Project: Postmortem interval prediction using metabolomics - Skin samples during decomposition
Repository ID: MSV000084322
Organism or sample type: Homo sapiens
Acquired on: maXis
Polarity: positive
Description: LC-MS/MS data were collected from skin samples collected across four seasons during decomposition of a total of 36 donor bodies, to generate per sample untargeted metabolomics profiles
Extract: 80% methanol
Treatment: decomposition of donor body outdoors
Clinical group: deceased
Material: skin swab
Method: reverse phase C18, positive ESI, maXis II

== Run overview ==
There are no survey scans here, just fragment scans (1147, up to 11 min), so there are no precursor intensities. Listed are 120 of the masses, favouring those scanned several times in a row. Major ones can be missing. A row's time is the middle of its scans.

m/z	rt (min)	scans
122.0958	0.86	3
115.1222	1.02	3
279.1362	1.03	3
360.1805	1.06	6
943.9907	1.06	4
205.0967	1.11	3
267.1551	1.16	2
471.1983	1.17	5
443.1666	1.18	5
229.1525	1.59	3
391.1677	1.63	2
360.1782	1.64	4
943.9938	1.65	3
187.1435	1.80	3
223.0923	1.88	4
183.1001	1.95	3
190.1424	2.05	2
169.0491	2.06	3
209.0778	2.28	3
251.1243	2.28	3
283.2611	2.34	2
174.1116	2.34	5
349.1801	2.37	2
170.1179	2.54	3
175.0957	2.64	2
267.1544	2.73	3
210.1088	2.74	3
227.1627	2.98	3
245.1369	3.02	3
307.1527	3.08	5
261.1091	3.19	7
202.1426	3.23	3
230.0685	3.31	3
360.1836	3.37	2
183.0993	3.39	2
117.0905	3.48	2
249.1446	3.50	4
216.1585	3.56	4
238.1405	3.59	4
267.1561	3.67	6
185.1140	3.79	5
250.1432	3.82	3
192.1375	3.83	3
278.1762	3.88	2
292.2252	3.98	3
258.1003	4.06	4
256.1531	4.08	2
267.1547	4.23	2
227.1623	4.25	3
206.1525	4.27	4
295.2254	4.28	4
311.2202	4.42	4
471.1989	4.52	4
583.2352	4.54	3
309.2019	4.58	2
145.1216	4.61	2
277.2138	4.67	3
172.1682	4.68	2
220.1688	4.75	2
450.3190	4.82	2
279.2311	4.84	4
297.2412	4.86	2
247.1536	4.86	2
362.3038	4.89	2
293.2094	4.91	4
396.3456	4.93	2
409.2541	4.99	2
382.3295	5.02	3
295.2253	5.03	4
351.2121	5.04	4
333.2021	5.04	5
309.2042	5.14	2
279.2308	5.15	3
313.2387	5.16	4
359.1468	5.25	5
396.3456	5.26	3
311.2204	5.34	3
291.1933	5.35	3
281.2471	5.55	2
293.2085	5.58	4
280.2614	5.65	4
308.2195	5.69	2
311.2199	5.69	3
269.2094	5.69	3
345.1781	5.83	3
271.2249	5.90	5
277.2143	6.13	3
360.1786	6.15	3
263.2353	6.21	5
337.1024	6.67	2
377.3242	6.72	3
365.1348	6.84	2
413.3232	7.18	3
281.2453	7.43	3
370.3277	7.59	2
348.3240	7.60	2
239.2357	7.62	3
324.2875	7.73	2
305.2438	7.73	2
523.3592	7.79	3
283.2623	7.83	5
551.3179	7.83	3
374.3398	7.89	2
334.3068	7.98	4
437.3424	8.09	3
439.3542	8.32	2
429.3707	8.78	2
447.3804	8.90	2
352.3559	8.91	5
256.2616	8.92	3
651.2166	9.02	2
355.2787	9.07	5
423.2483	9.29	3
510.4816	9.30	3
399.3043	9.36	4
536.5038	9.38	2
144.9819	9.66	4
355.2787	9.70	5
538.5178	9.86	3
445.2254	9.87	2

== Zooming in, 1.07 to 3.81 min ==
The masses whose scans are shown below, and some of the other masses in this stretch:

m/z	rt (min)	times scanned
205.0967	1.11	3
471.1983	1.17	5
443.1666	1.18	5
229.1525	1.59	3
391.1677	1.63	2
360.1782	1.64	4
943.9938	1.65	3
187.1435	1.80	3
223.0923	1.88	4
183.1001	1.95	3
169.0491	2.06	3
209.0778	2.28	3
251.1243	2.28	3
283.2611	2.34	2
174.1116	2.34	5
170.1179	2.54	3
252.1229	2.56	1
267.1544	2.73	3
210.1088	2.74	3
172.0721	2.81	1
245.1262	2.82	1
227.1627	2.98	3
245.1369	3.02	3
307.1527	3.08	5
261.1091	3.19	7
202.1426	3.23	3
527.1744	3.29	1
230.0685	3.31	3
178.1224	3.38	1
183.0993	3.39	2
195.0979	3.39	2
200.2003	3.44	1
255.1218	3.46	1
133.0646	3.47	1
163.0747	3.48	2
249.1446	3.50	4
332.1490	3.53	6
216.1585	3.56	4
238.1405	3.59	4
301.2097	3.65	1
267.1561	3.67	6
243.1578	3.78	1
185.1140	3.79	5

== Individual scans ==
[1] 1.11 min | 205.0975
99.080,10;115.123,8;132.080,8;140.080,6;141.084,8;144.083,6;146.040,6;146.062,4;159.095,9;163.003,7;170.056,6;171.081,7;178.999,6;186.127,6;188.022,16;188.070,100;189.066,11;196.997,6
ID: Likely formula C11H12N2O2 ([M+H]+, ion C11H13N2O2+).
Peak formulas, by exact mass:
- 132.080 C9H10N+
- 146.062 C9H8NO+
- 188.070 C11H10NO2+
- 189.066 C10H9N2O2+

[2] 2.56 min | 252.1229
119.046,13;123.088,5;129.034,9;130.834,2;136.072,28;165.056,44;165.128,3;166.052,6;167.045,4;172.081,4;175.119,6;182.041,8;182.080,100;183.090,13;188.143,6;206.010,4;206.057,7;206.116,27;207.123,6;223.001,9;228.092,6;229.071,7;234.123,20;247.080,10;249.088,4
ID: Likely formula C13H17NO4 ([M+H]+, ion C13H18NO4+).
Peak formulas, by exact mass:
- 129.034 C9H5O+
- 165.056 C9H9O3+
- 182.080 C9H12NO3+
- 206.116 C12H16NO2+

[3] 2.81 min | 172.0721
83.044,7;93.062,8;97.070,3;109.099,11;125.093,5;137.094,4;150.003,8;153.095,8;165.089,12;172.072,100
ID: Composition C9H11NNaO+; not identified further. This ion alone may not settle the call.

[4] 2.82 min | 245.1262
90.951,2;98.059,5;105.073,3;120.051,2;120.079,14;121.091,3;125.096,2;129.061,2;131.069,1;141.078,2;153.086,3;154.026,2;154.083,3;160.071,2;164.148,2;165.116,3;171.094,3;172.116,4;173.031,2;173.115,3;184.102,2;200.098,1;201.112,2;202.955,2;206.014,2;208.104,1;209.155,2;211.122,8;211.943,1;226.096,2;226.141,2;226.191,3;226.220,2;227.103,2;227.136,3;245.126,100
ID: Tentative formulas, best first: C14H17N2O2+ 0.17.

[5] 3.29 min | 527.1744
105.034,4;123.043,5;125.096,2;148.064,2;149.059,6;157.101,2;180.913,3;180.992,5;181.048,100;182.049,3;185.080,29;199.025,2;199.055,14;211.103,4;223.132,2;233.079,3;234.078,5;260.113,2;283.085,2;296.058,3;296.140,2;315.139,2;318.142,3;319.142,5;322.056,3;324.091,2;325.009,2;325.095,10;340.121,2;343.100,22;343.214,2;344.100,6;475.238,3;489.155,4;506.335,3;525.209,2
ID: Likely formula C24H30O13 ([M+H]+, ion C24H31O13+).
Possible structures for C24H30O13 [M+H]+ (probability):
- COc1cc(C(=O)OCC2OC(Oc3cc(OC)c(OC)c(OC)c3)C(O)C(O)C2O)cc(OC)c1O, p=0.27
- other, p=0.73
Peak formulas, by exact mass:
- 123.043 C7H7O2+
- 149.059 C9H9O2+
- 181.048 C9H9O4+
- 185.080 C9H13O4+
- 319.142 C14H23O8+
- 325.095 C15H17O8+
- 343.100 C15H19O9+

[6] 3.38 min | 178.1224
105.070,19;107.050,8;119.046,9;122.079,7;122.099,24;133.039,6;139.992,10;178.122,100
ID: Composition C11H16NO+; not identified further. A better scan would help confirm this.

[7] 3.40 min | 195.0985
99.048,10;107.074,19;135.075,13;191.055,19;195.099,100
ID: Composition C9H16NaO3+; not identified further. This ion alone may not settle the call.

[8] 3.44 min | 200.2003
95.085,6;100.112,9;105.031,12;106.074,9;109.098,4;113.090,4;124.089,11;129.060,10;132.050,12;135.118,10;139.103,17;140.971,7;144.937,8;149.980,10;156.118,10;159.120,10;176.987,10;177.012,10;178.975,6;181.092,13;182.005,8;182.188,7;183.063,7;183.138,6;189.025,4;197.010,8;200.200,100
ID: Best ion formula, uncertain: C12H26NO+.

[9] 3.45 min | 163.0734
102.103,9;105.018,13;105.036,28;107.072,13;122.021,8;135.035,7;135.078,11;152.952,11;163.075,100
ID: Composition C10H11O2+; not identified further. A better scan would help confirm this.

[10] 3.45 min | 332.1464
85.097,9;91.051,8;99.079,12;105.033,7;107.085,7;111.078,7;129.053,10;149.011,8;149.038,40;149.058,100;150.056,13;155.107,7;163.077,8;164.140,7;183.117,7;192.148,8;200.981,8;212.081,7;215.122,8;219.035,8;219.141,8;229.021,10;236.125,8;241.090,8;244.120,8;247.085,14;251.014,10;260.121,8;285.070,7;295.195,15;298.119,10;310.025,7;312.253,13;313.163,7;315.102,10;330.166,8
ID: Best ion formula, uncertain: C18H22NO5+. A better scan would help confirm this. Some main peaks are unassigned, so the spectrum may be mixed.

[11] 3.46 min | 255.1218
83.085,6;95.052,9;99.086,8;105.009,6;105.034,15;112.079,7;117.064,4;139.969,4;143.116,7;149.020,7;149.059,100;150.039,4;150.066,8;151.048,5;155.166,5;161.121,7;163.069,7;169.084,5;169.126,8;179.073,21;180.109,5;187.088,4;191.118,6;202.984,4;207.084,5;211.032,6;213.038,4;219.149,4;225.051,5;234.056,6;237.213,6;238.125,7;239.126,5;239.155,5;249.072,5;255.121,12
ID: Best ion formula, uncertain: C13H19O5+. A better scan would help confirm this.
Peak formulas, by exact mass:
- 83.085 C6H11+
- 105.034 C7H5O+
- 149.059 C9H9O2+
- 169.084 C9H13O3+
- 255.121 C13H19O5+ precursor

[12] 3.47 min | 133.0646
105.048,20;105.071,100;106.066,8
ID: Likely formula C9H8O ([M+H]+, ion C9H9O+).
Possible structures for C9H8O [M+H]+ (probability):
- 2-(3-tricyclo[4.1.0.02,7]hept-4-enylidene)acetaldehyde, O=CC=C1C=CC2C3C1C23, p=0.13
- 5,6-dihydroinden-1-one, O=C1C=CC2=CCCC=C12, p=0.04
- indan-2-one, O=C1Cc2ccccc2C1, p=0.03
- other, p=0.80
Peak formulas, by exact mass:
- 105.071 C8H9+

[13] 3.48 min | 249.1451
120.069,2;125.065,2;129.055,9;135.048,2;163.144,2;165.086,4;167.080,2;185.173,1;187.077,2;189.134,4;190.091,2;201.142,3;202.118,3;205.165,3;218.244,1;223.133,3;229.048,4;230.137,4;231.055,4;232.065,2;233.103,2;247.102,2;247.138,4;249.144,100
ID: Mass differences fit CH4S to 201.142, C3H2O3 to 163.144.

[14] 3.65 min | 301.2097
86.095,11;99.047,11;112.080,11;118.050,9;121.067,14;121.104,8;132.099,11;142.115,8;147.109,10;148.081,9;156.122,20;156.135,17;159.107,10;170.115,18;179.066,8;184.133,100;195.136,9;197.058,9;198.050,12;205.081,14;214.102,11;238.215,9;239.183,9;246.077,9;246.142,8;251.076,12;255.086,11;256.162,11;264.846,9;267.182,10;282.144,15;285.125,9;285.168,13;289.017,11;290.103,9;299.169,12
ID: Low-mass fragments fit 118.050 C4H8NO3+, 86.095 C5H12N+.

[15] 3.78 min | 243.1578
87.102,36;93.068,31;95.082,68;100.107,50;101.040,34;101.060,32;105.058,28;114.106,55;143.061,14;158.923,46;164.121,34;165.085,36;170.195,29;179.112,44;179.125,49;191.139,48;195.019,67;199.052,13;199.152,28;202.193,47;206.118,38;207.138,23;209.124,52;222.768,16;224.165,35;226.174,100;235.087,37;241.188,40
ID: Best ion formula, uncertain: C13H23O4+. A better scan would help confirm this. Some main peaks are unassigned, so the spectrum may be mixed.

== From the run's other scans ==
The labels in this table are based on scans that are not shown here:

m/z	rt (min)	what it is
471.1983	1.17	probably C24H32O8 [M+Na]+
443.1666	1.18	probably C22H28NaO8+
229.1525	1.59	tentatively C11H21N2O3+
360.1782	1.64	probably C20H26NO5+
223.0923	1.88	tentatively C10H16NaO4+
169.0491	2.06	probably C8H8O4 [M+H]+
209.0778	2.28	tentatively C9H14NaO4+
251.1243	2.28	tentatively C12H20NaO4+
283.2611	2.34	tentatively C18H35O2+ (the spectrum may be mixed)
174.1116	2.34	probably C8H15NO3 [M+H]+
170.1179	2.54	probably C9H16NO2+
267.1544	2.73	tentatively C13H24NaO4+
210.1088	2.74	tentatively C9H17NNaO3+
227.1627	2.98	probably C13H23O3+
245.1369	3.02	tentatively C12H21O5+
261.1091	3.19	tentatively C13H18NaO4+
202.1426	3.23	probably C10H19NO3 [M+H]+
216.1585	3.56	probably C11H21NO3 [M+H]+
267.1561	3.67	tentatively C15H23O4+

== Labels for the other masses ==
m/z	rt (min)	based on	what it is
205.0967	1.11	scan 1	probably C11H12N2O2 [M+H]+
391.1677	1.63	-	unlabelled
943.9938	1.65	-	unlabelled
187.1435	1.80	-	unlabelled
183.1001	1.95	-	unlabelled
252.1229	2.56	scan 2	probably C13H17NO4 [M+H]+
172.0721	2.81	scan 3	probably C9H11NNaO+
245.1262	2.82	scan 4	unlabelled
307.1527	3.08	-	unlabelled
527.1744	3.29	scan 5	probably C24H30O13 [M+H]+
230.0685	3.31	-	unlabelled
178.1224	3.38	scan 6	probably C11H16NO+
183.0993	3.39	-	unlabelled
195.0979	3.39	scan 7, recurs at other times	probably C9H16NaO3+ (perhaps background, or a peak's tail)
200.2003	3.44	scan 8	tentatively C12H26NO+
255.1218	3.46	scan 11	tentatively C13H19O5+
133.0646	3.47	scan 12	probably C9H8O [M+H]+
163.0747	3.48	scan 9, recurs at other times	probably C10H11O2+ (perhaps background, or a peak's tail)
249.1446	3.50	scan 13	unlabelled
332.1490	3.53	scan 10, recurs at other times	tentatively C18H22NO5+ (the spectrum may be mixed) (perhaps background, or a peak's tail)
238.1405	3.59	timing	probably [M+Na]+ of the molecule that gives 216.1585 (C11H21NO3)
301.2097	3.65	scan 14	unlabelled
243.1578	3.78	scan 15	tentatively C13H23O4+ (the spectrum may be mixed)
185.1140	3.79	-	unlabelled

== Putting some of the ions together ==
- At 3.56 min, 2 masses probably come from one molecule, C11H21NO3: 216.1585 [M+H]+ and 238.1405 [M+Na]+.